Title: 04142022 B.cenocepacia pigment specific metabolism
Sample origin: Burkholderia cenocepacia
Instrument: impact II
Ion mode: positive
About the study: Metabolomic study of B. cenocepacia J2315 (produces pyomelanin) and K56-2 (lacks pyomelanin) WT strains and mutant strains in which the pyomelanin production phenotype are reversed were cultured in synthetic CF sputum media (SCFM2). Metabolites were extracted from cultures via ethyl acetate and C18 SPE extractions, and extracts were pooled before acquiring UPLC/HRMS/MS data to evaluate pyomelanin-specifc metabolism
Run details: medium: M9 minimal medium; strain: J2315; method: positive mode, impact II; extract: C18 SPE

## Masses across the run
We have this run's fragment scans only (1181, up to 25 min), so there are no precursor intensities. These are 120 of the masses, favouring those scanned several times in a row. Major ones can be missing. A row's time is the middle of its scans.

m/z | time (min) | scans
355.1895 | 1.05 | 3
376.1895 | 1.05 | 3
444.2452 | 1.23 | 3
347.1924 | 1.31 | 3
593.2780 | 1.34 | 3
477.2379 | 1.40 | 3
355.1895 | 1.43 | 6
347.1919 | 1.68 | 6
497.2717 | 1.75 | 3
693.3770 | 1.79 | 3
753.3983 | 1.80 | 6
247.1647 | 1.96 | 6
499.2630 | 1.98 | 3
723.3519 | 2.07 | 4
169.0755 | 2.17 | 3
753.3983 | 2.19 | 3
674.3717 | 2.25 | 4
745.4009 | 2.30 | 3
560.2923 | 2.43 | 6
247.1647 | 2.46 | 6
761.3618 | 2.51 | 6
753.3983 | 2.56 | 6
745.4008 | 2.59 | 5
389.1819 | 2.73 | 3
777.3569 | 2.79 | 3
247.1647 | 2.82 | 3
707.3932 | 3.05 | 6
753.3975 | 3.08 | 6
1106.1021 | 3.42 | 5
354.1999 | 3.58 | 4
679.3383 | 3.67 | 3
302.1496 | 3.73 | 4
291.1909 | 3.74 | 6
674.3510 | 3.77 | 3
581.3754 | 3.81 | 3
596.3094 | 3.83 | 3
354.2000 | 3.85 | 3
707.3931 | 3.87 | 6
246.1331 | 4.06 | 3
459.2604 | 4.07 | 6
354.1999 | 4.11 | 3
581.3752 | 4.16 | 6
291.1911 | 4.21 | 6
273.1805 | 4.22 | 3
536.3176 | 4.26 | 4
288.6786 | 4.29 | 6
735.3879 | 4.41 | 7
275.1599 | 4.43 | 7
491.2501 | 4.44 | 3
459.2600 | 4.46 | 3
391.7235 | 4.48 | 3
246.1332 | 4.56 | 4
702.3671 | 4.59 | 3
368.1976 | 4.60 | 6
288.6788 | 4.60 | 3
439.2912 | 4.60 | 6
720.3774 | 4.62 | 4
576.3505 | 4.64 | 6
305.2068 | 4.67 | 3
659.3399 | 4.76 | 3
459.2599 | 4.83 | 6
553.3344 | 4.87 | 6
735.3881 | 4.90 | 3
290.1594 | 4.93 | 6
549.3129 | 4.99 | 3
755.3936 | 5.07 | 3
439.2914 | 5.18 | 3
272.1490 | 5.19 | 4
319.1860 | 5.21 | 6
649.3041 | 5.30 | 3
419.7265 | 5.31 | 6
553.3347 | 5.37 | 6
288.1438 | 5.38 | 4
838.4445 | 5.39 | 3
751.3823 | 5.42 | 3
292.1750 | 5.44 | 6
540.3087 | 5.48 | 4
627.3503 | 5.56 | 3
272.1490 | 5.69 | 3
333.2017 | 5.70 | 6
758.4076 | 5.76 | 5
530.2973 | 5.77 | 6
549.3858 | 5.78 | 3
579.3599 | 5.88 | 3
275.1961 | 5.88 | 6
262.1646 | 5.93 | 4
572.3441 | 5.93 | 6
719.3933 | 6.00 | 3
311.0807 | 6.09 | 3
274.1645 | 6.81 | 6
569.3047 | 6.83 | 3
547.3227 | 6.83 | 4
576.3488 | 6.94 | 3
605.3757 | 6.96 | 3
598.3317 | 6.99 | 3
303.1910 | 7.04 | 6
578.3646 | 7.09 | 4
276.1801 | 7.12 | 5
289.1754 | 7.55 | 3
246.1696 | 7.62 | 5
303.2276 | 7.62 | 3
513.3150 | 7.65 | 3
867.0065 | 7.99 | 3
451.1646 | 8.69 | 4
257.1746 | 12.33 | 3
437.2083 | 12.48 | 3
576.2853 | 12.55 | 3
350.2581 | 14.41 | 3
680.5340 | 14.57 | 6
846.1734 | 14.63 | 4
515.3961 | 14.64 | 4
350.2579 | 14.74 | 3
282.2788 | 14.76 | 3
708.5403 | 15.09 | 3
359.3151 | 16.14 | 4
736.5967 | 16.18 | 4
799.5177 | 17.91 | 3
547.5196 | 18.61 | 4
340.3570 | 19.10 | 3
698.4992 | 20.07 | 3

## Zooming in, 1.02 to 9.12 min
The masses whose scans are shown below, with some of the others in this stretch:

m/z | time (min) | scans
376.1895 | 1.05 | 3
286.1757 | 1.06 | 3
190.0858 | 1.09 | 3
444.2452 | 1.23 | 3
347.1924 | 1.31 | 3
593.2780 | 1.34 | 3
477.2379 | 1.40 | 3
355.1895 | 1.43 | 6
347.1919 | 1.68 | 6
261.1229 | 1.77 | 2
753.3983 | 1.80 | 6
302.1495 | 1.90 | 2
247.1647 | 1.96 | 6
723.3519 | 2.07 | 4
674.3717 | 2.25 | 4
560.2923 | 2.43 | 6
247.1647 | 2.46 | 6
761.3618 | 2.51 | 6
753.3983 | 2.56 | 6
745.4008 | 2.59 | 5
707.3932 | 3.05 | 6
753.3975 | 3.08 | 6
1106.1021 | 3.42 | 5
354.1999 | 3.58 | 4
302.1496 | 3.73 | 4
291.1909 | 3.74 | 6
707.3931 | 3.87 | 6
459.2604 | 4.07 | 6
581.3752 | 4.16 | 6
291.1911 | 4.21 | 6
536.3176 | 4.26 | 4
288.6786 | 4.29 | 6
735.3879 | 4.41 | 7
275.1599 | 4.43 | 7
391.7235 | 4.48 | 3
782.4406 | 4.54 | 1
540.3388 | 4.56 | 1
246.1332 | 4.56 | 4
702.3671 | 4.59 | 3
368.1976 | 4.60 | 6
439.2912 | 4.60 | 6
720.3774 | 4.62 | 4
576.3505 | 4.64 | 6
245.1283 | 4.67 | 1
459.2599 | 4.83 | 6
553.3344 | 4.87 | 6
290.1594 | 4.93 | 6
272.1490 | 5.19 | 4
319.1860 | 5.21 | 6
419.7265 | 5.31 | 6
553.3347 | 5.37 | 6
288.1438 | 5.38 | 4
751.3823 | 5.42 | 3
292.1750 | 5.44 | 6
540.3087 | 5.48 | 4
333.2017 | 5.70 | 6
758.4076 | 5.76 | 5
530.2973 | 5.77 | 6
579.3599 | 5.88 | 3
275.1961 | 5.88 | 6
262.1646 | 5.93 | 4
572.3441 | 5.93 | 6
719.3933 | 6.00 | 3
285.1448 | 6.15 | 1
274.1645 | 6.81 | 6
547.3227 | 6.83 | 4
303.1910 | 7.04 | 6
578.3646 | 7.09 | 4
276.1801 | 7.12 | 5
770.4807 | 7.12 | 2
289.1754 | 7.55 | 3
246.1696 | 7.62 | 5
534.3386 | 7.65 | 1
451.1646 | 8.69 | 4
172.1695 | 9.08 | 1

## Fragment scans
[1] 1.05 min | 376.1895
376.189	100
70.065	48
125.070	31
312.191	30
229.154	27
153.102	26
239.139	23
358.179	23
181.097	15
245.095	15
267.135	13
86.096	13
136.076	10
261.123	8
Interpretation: Likely formula C16H29N3O5S ([M+H]+, ion C16H30N3O5S+).
Peak assignments:
- 376.189 precursor
- 358.179 C16H28N3O4S+ (loss of H2O)
- 312.191 C15H26N3O4+ (loss of CH4OS)
- 261.123 C14H17N2O3+
- 245.095 C10H17N2O3S+
- 239.139 C12H19N2O3+
- 229.154 C11H21N2O3+
- 181.097 C9H13N2O2+
- 153.102 C8H13N2O+
- 136.076 C8H10NO+
- 125.070 C6H9N2O+
- 86.096 C5H12N+
- 70.065 C4H8N+

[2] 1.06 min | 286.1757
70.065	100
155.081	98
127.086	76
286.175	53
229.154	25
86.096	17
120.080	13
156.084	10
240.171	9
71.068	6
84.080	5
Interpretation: Likely formula C13H23N3O4 ([M+H]+, ion C13H24N3O4+).
Candidates for C13H23N3O4 [M+H]+, with the chance of each:
- Gly-Pro-Ile, CCC(C)C(NC(=O)C1CCCN1C(=O)CN)C(=O)O 15%
- Gly-Pro-Leu, CC(C)CC(NC(=O)C1CCCN1C(=O)CN)C(=O)O 10%
- something else 75%
Peak assignments:
- 286.175 precursor
- 240.171 C12H22N3O2+ (loss of CH2O2)
- 229.154 C11H21N2O3+ (loss of C2H3NO)
- 155.081 C7H11N2O2+
- 127.086 C6H11N2O+
- 120.080 C8H10N+
- 86.096 C5H12N+
- 84.080 C5H10N+
- 70.065 C4H8N+

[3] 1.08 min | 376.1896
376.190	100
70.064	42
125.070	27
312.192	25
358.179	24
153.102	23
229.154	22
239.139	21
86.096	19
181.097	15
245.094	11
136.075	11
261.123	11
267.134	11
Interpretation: Likely formula C16H29N3O5S ([M+H]+, ion C16H30N3O5S+).
Peak assignments:
- 376.190 precursor
- 358.179 C16H28N3O4S+ (loss of H2O)
- 267.134 C13H19N2O4+
- 261.123 C14H17N2O3+
- 245.094 C10H17N2O3S+
- 239.139 C12H19N2O3+
- 229.154 C11H21N2O3+
- 181.097 C9H13N2O2+
- 153.102 C8H13N2O+
- 136.075 C8H10NO+
- 125.070 C6H9N2O+
- 86.096 C5H12N+
- 70.064 C4H8N+

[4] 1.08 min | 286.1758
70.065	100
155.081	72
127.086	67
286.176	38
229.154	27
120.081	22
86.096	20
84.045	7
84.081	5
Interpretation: Likely formula C13H23N3O4 ([M+H]+, ion C13H24N3O4+).
Candidates for C13H23N3O4 [M+H]+, with the chance of each:
- Gly-Pro-Ile, CCC(C)C(NC(=O)C1CCCN1C(=O)CN)C(=O)O 16%
- Gly-Pro-Leu, CC(C)CC(NC(=O)C1CCCN1C(=O)CN)C(=O)O 10%
- something else 74%
Peak assignments:
- 286.176 precursor
- 229.154 C11H21N2O3+ (loss of C2H3NO)
- 155.081 C7H11N2O2+
- 127.086 C6H11N2O+
- 120.081 C8H10N+
- 86.096 C5H12N+
- 84.081 C5H10N+
- 84.045 C4H6NO+
- 70.065 C4H8N+

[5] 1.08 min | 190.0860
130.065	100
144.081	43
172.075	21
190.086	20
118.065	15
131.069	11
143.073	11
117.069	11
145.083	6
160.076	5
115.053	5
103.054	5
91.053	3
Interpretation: Likely formula C11H11NO2 ([M+H]+, ion C11H12NO2+). Likely class: Indoles and derivatives.
Candidates for C11H11NO2 [M+H]+, with the chance of each:
- 2-hydroxy-3-(1H-indol-3-yl)propanal, O=CC(O)Cc1c[nH]c2ccccc12 25%
- 2-hydroxy-3-(1H-indol-2-yl)propanal, O=CC(O)Cc1cc2ccccc2[nH]1 5%
- something else 70%
Peak assignments:
- 190.086 precursor
- 172.075 C11H10NO+ (loss of H2O)
- 160.076 C10H10NO+ (loss of CH2O)
- 144.081 C10H10N+ (loss of CH2O2)
- 130.065 C9H8N+ (loss of C2H4O2)
- 118.065 C8H8N+ (loss of C3H4O2)
- 117.069 C9H9+ (loss of C2H3NO2)
- 115.053 C9H7+ (loss of C2H5NO2)
- 103.054 C8H7+ (loss of C3H5NO2)

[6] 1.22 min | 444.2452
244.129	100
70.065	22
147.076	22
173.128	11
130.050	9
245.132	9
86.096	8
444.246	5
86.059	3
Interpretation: Likely formula C19H33N5O7 ([M+H]+, ion C19H34N5O7+).
Peak assignments:
- 444.246 precursor
- 244.129 C10H18N3O4+
- 173.128 C8H17N2O2+
- 147.076 C5H11N2O3+
- 130.050 C5H8NO3+
- 86.096 C5H12N+
- 70.065 C4H8N+

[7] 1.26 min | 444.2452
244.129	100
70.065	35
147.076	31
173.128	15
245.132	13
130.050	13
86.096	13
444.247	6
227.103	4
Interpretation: Likely formula C19H33N5O7 ([M+H]+, ion C19H34N5O7+).
Peak assignments:
- 444.247 precursor
- 244.129 C10H18N3O4+
- 227.103 C10H15N2O4+
- 173.128 C8H17N2O2+
- 147.076 C5H11N2O3+
- 130.050 C5H8NO3+
- 86.096 C5H12N+
- 70.065 C4H8N+

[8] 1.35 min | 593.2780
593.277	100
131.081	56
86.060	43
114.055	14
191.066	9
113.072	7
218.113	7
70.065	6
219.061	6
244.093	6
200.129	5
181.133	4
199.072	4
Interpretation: Composition C23H41N6O12+; not identified further.
Peak assignments:
- 593.277 precursor
- 244.093 C9H14N3O5+
- 218.113 C8H16N3O4+
- 200.129 C10H18NO3+
- 181.133 C10H17N2O+
- 131.081 C5H11N2O2+
- 114.055 C5H8NO2+
- 113.072 C5H9N2O+
- 86.060 C4H8NO+
- 70.065 C4H8N+

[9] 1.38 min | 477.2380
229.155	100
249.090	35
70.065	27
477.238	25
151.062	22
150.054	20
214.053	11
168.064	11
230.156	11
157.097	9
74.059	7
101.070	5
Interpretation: Composition C20H37N4O7S+; not identified further. Likely class: Polypeptides.
Peak assignments:
- 477.238 precursor
- 229.155 C11H21N2O3+
- 214.053 C9H12NO3S+
- 168.064 C8H10NO3+
- 157.097 C7H13N2O2+
- 150.054 C8H8NO2+
- 101.070 C4H9N2O+
- 74.059 C3H8NO+
- 70.065 C4H8N+

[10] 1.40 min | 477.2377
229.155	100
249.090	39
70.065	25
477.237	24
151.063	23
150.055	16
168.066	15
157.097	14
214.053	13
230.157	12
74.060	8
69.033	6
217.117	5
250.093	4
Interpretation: Composition C20H37N4O7S+; not identified further. Likely class: Polypeptides.
Peak assignments:
- 477.237 precursor
- 229.155 C11H21N2O3+
- 217.117 C9H17N2O4+
- 214.053 C9H12NO3S+
- 168.066 C8H10NO3+
- 157.097 C7H13N2O2+
- 150.055 C8H8NO2+
- 74.060 C3H8NO+
- 70.065 C4H8N+
- 69.033 C4H5O+

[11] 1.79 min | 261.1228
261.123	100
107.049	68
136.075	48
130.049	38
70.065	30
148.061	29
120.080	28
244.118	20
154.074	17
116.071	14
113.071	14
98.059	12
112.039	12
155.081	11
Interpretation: [M+H]+ of C14H16N2O3. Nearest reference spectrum cyclo(tyrosyl-prolyl), O=C1C(Cc2ccc(O)cc2)N=C(O)C2CCCN12; the fit is partial, so an isomer is as likely. (Organic acids and derivatives / Carboxylic acids and derivatives).
Peak assignments:
- 261.123 precursor
- 155.081 C7H11N2O2+
- 136.075 C8H10NO+
- 113.071 C5H9N2O+
- 107.049 C7H7O+
- 98.059 C5H8NO+
- 70.065 C4H8N+

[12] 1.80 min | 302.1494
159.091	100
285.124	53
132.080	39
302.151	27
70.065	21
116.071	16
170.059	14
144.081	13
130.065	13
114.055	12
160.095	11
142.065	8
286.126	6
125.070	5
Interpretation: [M+H]+ of C16H19N3O3; probably trp-pro, NC(Cc1c[nH]c2ccccc12)C(=O)N1CCCC1C(=O)O or a near isomer. Likely class: Carboxylic acids and derivatives.
Peak assignments:
- 302.151 precursor
- 285.124 C16H17N2O3+ (loss of NH3)
- 170.059 C11H8NO+
- 159.091 C10H11N2+
- 144.081 C10H10N+
- 142.065 C10H8N+
- 132.080 C9H10N+
- 130.065 C9H8N+
- 125.070 C6H9N2O+
- 116.071 C5H10NO2+
- 114.055 C5H8NO2+
- 70.065 C4H8N+

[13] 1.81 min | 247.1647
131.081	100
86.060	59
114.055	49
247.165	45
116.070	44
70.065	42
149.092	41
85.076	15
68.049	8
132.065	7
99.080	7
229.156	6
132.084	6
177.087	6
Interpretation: Likely formula C11H22N2O4 ([M+H]+, ion C11H23N2O4+). Likely class: Carboxylic acids and derivatives.
Candidates for C11H22N2O4 [M+H]+, with the chance of each:
- 2-amino-5-[hexanoyl(hydroxy)amino]pentanoic acid, CCCCCC(=O)N(O)CCCC(N)C(=O)O 19%
- something else 81%
Peak assignments:
- 247.165 precursor
- 229.156 C11H21N2O3+ (loss of H2O)
- 177.087 C6H13N2O4+ (loss of C5H10)
- 149.092 C5H13N2O3+ (loss of C6H10O)
- 132.065 C5H10NO3+
- 131.081 C5H11N2O2+
- 116.070 C5H10NO2+
- 114.055 C5H8NO2+
- 99.080 C6H11O+
- 86.060 C4H8NO+
- 85.076 C4H9N2+
- 70.065 C4H8N+
- 68.049 C4H6N+

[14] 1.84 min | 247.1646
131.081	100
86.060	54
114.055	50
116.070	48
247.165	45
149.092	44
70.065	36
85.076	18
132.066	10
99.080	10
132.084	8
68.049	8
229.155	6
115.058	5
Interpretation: Likely formula C11H22N2O4 ([M+H]+, ion C11H23N2O4+). Likely class: Carboxylic acids and derivatives.
Candidates for C11H22N2O4 [M+H]+, with the chance of each:
- 2-amino-5-[hexanoyl(hydroxy)amino]pentanoic acid, CCCCCC(=O)N(O)CCCC(N)C(=O)O 19%
- something else 81%
Peak assignments:
- 247.165 precursor
- 229.155 C11H21N2O3+ (loss of H2O)
- 149.092 C5H13N2O3+ (loss of C6H10O)
- 132.066 C5H10NO3+
- 131.081 C5H11N2O2+
- 116.070 C5H10NO2+
- 114.055 C5H8NO2+
- 99.080 C6H11O+
- 86.060 C4H8NO+
- 85.076 C4H9N2+
- 70.065 C4H8N+
- 68.049 C4H6N+

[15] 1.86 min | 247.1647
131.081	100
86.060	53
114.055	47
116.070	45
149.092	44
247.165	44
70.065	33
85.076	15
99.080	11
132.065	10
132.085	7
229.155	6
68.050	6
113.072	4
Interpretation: Likely formula C11H22N2O4 ([M+H]+, ion C11H23N2O4+). Likely class: Carboxylic acids and derivatives.
Candidates for C11H22N2O4 [M+H]+, with the chance of each:
- 2-amino-5-[hexanoyl(hydroxy)amino]pentanoic acid, CCCCCC(=O)N(O)CCCC(N)C(=O)O 19%
- something else 81%
Peak assignments:
- 247.165 precursor
- 229.155 C11H21N2O3+ (loss of H2O)
- 149.092 C5H13N2O3+ (loss of C6H10O)
- 132.065 C5H10NO3+
- 131.081 C5H11N2O2+
- 116.070 C5H10NO2+
- 114.055 C5H8NO2+
- 113.072 C5H9N2O+
- 99.080 C6H11O+
- 86.060 C4H8NO+
- 85.076 C4H9N2+
- 70.065 C4H8N+
- 68.050 C4H6N+

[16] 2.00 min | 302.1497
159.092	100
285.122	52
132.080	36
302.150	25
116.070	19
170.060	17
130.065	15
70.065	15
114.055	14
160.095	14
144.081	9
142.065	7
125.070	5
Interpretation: [M+H]+ of C16H19N3O3: trp-pro, NC(Cc1c[nH]c2ccccc12)C(=O)N1CCCC1C(=O)O, or an isomer much like it. Likely class: Carboxylic acids and derivatives.
Peak assignments:
- 302.150 precursor
- 285.122 C16H17N2O3+ (loss of NH3)
- 170.060 C11H8NO+
- 159.092 C10H11N2+
- 144.081 C10H10N+
- 142.065 C10H8N+
- 132.080 C9H10N+
- 130.065 C9H8N+
- 125.070 C6H9N2O+
- 116.070 C5H10NO2+
- 114.055 C5H8NO2+
- 70.065 C4H8N+

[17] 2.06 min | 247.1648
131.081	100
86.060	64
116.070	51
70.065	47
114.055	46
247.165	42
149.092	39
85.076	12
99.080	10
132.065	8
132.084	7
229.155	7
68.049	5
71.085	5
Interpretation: Likely formula C11H22N2O4 ([M+H]+, ion C11H23N2O4+). Likely class: Carboxylic acids and derivatives.
Candidates for C11H22N2O4 [M+H]+, with the chance of each:
- 2-amino-5-[hexanoyl(hydroxy)amino]pentanoic acid, CCCCCC(=O)N(O)CCCC(N)C(=O)O 19%
- something else 81%
Peak assignments:
- 247.165 precursor
- 229.155 C11H21N2O3+ (loss of H2O)
- 149.092 C5H13N2O3+ (loss of C6H10O)
- 132.065 C5H10NO3+
- 131.081 C5H11N2O2+
- 116.070 C5H10NO2+
- 114.055 C5H8NO2+
- 99.080 C6H11O+
- 86.060 C4H8NO+
- 85.076 C4H9N2+
- 71.085 C5H11+
- 70.065 C4H8N+
- 68.049 C4H6N+

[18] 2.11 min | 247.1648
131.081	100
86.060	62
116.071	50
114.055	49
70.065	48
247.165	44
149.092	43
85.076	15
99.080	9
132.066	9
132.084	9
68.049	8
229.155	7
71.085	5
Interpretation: Likely formula C11H22N2O4 ([M+H]+, ion C11H23N2O4+). Likely class: Carboxylic acids and derivatives.
Candidates for C11H22N2O4 [M+H]+, with the chance of each:
- 2-amino-5-[hexanoyl(hydroxy)amino]pentanoic acid, CCCCCC(=O)N(O)CCCC(N)C(=O)O 19%
- something else 81%
Peak assignments:
- 247.165 precursor
- 229.155 C11H21N2O3+ (loss of H2O)
- 149.092 C5H13N2O3+ (loss of C6H10O)
- 132.066 C5H10NO3+
- 131.081 C5H11N2O2+
- 116.071 C5H10NO2+
- 114.055 C5H8NO2+
- 99.080 C6H11O+
- 86.060 C4H8NO+
- 85.076 C4H9N2+
- 71.085 C5H11+
- 70.065 C4H8N+
- 68.049 C4H6N+

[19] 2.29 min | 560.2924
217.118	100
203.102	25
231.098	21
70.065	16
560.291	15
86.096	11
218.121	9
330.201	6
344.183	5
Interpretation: Likely formula C24H41N5O10 ([M+H]+, ion C24H42N5O10+). Likely class: Polypeptides.
Candidates for C24H41N5O10 [M+H]+, with the chance of each:
- CCC(C)C(NC(=O)C(CCC(=O)O)NC(=O)C(N)C(C)O)C(=O)N1CCCC1C(=O)NC(C(=O)O)C(C)O (in silico) 12%
- CC(C)CC(NC(=O)C(CCC(=O)O)NC(=O)C(N)C(C)O)C(=O)N1CCCC1C(=O)NC(C(=O)O)C(C)O (in silico) 7%
- something else 81%
Peak assignments:
- 560.291 precursor
- 344.183 C15H26N3O6+
- 330.201 C15H28N3O5+
- 231.098 C9H15N2O5+
- 217.118 C9H17N2O4+
- 203.102 C8H15N2O4+
- 86.096 C5H12N+
- 70.065 C4H8N+

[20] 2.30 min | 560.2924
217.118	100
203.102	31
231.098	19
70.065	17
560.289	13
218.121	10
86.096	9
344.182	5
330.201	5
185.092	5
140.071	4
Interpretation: Likely formula C24H41N5O10 ([M+H]+, ion C24H42N5O10+). Likely class: Polypeptides.
Candidates for C24H41N5O10 [M+H]+, with the chance of each:
- CCC(C)C(NC(=O)C(CCC(=O)O)NC(=O)C(N)C(C)O)C(=O)N1CCCC1C(=O)NC(C(=O)O)C(C)O (in silico) 12%
- CC(C)CC(NC(=O)C(CCC(=O)O)NC(=O)C(N)C(C)O)C(=O)N1CCCC1C(=O)NC(C(=O)O)C(C)O (in silico) 7%
- something else 81%
Peak assignments:
- 560.289 precursor
- 344.182 C15H26N3O6+
- 330.201 C15H28N3O5+
- 231.098 C9H15N2O5+
- 217.118 C9H17N2O4+
- 203.102 C8H15N2O4+
- 185.092 C8H13N2O3+
- 140.071 C7H10NO2+
- 86.096 C5H12N+
- 70.065 C4H8N+

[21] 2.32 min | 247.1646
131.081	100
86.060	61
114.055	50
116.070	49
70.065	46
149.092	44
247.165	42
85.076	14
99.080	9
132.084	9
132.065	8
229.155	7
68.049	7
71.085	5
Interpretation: Likely formula C11H22N2O4 ([M+H]+, ion C11H23N2O4+). Likely class: Carboxylic acids and derivatives.
Candidates for C11H22N2O4 [M+H]+, with the chance of each:
- 2-amino-5-[hexanoyl(hydroxy)amino]pentanoic acid, CCCCCC(=O)N(O)CCCC(N)C(=O)O 19%
- something else 81%
Peak assignments:
- 247.165 precursor
- 229.155 C11H21N2O3+ (loss of H2O)
- 149.092 C5H13N2O3+ (loss of C6H10O)
- 132.065 C5H10NO3+
- 131.081 C5H11N2O2+
- 116.070 C5H10NO2+
- 114.055 C5H8NO2+
- 99.080 C6H11O+
- 86.060 C4H8NO+
- 85.076 C4H9N2+
- 71.085 C5H11+
- 70.065 C4H8N+
- 68.049 C4H6N+

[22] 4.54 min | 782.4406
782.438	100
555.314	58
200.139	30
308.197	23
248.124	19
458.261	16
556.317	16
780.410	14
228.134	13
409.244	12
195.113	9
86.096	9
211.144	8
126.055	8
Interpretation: [M+H]+ of C35H59N9O11; a weak lead is CCC(C)C(NC(=O)C(N)CC(N)=O)C(=O)N1CCCC1C(=O)N1CCCC1C(=O)NC(CC(C)C)C(=O)NC(C(=O)NC(CCC(N)=O)C(=O)O)C(C)O or something close to it. Likely class: Polypeptides.
Candidates for C35H59N9O11 [M+H]+, with the chance of each:
- CCC(C)C(NC(=O)C(N)CC(N)=O)C(=O)N1CCCC1C(=O)N1CCCC1C(=O)NC(CC(C)C)C(=O)NC(C(=O)NC(CCC(N)=O)C(=O)O)C(C)O 43%
- something else 57%
Peak assignments:
- 782.438 precursor
- 308.197 C16H26N3O3+
- 228.134 C10H18N3O3+
- 211.144 C11H19N2O2+
- 200.139 C9H18N3O2+
- 195.113 C10H15N2O2+
- 126.055 C6H8NO2+
- 86.096 C5H12N+

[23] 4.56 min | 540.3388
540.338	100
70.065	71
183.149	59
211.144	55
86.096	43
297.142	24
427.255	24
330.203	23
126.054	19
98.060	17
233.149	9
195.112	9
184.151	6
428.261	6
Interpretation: [M+H]+ of C26H45N5O7; a weak lead is CCC(C)C(N)C(=O)N1CCCC1C(=O)N1CCCC1C(=O)NC(CC(C)C)C(=O)NC(C(=O)O)C(C)O or something close to it. Likely class: Polypeptides.
Candidates for C26H45N5O7 [M+H]+, with the chance of each:
- CCC(C)C(N)C(=O)N1CCCC1C(=O)N1CCCC1C(=O)NC(CC(C)C)C(=O)NC(C(=O)O)C(C)O 28%
- CCC(C)C(N)C(=O)N1CCCC1C(=O)N1CCCC1C(=O)NC(C(=O)NC(C(=O)O)C(C)O)C(C)CC (in silico) 3%
- CC(C)CC(N)C(=O)N1CCCC1C(=O)N1CCCC1C(=O)NC(CC(C)C)C(=O)NC(C(=O)O)C(C)O (in silico) 3%
- something else 66%
Peak assignments:
- 540.338 precursor
- 233.149 C10H21N2O4+
- 211.144 C11H19N2O2+
- 195.112 C10H15N2O2+
- 183.149 C10H19N2O+
- 126.054 C6H8NO2+
- 98.060 C5H8NO+
- 86.096 C5H12N+
- 70.065 C4H8N+

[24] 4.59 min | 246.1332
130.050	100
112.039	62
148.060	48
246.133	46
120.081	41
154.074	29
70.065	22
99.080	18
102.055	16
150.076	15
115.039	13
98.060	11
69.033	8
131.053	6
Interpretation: Likely formula C11H19NO5 ([M+H]+, ion C11H20NO5+).
Peak assignments:
- 246.133 precursor
- 150.076 C5H12NO4+ (loss of C6H8O)
- 148.060 C5H10NO4+ (loss of C6H10O)
- 130.050 C5H8NO3+
- 120.081 C8H10N+
- 115.039 C5H7O3+
- 112.039 C5H6NO2+
- 102.055 C4H8NO2+
- 99.080 C6H11O+
- 98.060 C5H8NO+
- 70.065 C4H8N+
- 69.033 C4H5O+

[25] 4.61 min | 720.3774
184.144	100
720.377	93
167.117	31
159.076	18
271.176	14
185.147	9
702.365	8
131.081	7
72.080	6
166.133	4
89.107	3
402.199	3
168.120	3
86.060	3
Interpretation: Ion formula probably C30H54N7O13+.
Peak assignments:
- 720.377 precursor
- 702.365 C30H52N7O12+ (loss of H2O)
- 271.176 C12H23N4O3+
- 184.144 C9H18N3O+
- 167.117 C9H15N2O+
- 166.133 C9H16N3+
- 159.076 C6H11N2O3+
- 131.081 C5H11N2O2+
- 72.080 C4H10N+

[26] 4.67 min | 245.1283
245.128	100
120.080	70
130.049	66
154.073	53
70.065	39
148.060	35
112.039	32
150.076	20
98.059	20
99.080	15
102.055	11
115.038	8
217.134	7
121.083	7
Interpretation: [M+H]+ of C14H16N2O2; probably cyclo(L-Phe-D-Pro), O=C1NC(Cc2ccccc2)C(=O)N2CCCC12 or a near isomer. Likely class: Carboxylic acids and derivatives.
Candidates for C14H16N2O2 [M+H]+, with the chance of each:
- cyclo(L-Phe-D-Pro), O=C1NC(Cc2ccccc2)C(=O)N2CCCC12 33%
- something else 67%
Peak assignments:
- 245.128 precursor
- 217.134 C13H17N2O+ (loss of CO)
- 120.080 C8H10N+
- 112.039 C5H6NO2+
- 102.055 C4H8NO2+
- 99.080 C6H11O+
- 98.059 C5H8NO+
- 70.065 C4H8N+

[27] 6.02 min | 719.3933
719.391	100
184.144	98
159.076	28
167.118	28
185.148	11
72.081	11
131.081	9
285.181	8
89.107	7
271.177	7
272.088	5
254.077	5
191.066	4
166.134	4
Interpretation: Small ions: 89.107 C4H13N2+, 72.081 C4H10N+. No formula scored well. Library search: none.

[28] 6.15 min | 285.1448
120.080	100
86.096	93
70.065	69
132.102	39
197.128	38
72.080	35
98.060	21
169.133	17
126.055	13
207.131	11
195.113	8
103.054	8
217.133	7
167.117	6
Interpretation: Ion formula probably C13H21N2O5+.
Peak assignments:
- 197.128 C10H17N2O2+ (loss of C3H4O3)
- 195.113 C10H15N2O2+ (loss of C3H6O3)
- 169.133 C9H17N2O+
- 167.117 C9H15N2O+
- 132.102 C6H14NO2+
- 126.055 C6H8NO2+
- 120.080 C8H10N+
- 103.054 C8H7+
- 98.060 C5H8NO+
- 86.096 C5H12N+
- 72.080 C4H10N+
- 70.065 C4H8N+

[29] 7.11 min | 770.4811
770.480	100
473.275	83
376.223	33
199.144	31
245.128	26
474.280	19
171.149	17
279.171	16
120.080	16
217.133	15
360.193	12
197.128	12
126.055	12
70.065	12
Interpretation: Likely formula C40H63N7O8 ([M+H]+, ion C40H64N7O8+).
Candidates for C40H63N7O8 [M+H]+, with the chance of each:
- CC(C)CC(NC(=O)C(Cc1ccccc1)NC(=O)C1CCCN1C(=O)C1CCCN1C(=O)C(NC(=O)C(NC(=O)C(N)C(C)C)C(C)C)C(C)C)C(=O)O (in silico) 14%
- something else 86%
Peak assignments:
- 770.480 precursor
- 279.171 C15H23N2O3+
- 245.128 C14H17N2O2+
- 217.133 C13H17N2O+
- 199.144 C10H19N2O2+
- 197.128 C10H17N2O2+
- 171.149 C9H19N2O+
- 126.055 C6H8NO2+
- 120.080 C8H10N+
- 70.065 C4H8N+

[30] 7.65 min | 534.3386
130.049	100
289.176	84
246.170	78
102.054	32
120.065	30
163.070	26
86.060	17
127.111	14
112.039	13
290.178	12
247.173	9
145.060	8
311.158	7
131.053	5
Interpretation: Small ions: 130.049 C5H8NO3+, 120.065 C4H10NO3+, 112.039 C5H6NO2+, 102.054 C4H8NO2+, 86.060 C4H8NO+. No formula scored well. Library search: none.

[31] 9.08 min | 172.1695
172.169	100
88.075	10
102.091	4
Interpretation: Likely formula C10H21NO ([M+H]+, ion C10H22NO+).
Candidates for C10H21NO [M+H]+, with the chance of each:
- Decanamide, CCCCCCCCCC(N)=O 46%
- something else 54%
Peak assignments:
- 172.169 precursor
- 102.091 C5H12NO+ (loss of C5H10)
- 88.075 C4H10NO+ (loss of C6H12)

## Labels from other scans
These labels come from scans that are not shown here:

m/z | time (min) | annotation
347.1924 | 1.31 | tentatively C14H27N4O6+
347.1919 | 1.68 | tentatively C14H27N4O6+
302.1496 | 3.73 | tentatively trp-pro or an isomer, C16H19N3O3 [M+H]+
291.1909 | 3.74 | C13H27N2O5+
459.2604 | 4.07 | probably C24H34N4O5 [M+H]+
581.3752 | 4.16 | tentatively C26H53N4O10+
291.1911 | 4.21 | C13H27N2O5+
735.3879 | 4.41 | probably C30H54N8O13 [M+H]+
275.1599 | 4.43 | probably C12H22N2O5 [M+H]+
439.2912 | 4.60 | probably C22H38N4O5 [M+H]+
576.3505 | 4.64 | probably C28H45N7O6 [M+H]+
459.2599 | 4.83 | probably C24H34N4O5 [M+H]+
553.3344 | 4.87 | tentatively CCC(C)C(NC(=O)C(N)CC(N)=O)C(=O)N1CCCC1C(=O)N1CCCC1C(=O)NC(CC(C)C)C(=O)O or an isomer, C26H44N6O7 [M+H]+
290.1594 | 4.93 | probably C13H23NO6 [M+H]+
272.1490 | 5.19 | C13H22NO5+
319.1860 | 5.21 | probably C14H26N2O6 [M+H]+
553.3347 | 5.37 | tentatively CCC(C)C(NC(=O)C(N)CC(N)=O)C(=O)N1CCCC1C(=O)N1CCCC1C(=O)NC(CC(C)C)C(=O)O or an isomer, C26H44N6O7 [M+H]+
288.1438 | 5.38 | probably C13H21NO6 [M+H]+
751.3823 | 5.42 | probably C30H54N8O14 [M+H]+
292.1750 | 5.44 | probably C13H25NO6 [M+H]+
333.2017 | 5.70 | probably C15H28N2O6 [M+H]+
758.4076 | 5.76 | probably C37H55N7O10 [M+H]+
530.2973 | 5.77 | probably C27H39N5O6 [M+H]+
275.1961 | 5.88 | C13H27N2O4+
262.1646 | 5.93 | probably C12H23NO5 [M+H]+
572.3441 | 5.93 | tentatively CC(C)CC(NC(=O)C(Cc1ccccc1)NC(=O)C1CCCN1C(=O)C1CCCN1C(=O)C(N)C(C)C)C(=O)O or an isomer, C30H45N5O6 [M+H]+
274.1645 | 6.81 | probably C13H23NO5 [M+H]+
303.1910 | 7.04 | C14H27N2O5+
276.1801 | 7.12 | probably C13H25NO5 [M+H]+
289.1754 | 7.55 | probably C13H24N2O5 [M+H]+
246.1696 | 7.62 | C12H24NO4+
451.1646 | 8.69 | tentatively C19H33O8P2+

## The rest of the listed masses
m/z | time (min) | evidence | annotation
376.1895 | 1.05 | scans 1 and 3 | probably C16H29N3O5S [M+H]+
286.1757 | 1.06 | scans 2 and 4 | probably C13H23N3O4 [M+H]+
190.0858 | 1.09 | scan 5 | probably C11H11NO2 [M+H]+
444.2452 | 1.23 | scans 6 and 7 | probably C19H33N5O7 [M+H]+
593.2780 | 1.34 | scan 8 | C23H41N6O12+
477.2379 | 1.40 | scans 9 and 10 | C20H37N4O7S+
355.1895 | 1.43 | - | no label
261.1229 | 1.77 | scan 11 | tentatively cyclo(tyrosyl-prolyl) or an isomer, C14H16N2O3 [M+H]+
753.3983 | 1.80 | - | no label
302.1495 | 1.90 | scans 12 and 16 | likely trp-pro or an isomer, C16H19N3O3 [M+H]+
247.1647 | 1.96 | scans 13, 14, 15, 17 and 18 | probably C11H22N2O4 [M+H]+
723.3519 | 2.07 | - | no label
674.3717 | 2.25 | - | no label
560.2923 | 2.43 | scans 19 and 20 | probably C24H41N5O10 [M+H]+
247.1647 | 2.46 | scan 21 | probably C11H22N2O4 [M+H]+
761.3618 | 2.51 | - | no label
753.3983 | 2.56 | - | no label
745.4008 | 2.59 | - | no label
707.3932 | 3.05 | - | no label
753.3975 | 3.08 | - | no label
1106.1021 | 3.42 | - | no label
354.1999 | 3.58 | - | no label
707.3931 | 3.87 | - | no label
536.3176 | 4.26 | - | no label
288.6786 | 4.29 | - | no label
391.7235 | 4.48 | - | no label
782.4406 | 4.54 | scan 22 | tentatively CCC(C)C(NC(=O)C(N)CC(N)=O)C(=O)N1CCCC1C(=O)N1CCCC1C(=O)NC(CC(C)C)C(=O)NC(C(=O)NC(CCC(N)=O)C(=O)O)C(C)O or an isomer, C35H59N9O11 [M+H]+
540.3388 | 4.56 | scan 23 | tentatively CCC(C)C(N)C(=O)N1CCCC1C(=O)N1CCCC1C(=O)NC(CC(C)C)C(=O)NC(C(=O)O)C(C)O or an isomer, C26H45N5O7 [M+H]+
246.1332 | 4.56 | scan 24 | probably C11H19NO5 [M+H]+
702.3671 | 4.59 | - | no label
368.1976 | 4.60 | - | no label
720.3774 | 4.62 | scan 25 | tentatively C30H54N7O13+
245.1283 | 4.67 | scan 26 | likely cyclo(L-Phe-D-Pro) or an isomer, C14H16N2O2 [M+H]+
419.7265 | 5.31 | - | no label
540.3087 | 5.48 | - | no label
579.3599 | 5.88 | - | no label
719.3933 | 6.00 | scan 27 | no label
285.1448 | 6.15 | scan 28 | tentatively C13H21N2O5+
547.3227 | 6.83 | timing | probably [2M+H]+ of the molecule that gives 274.1645 (C13H23NO5)
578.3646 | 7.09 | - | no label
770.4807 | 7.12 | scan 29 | probably C40H63N7O8 [M+H]+
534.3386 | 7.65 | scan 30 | no label
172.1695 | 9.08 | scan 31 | probably C10H21NO [M+H]+

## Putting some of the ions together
- At 6.81 min, 2 masses probably come from one molecule, C13H23NO5: 274.1645 [M+H]+ and 547.3227 [2M+H]+.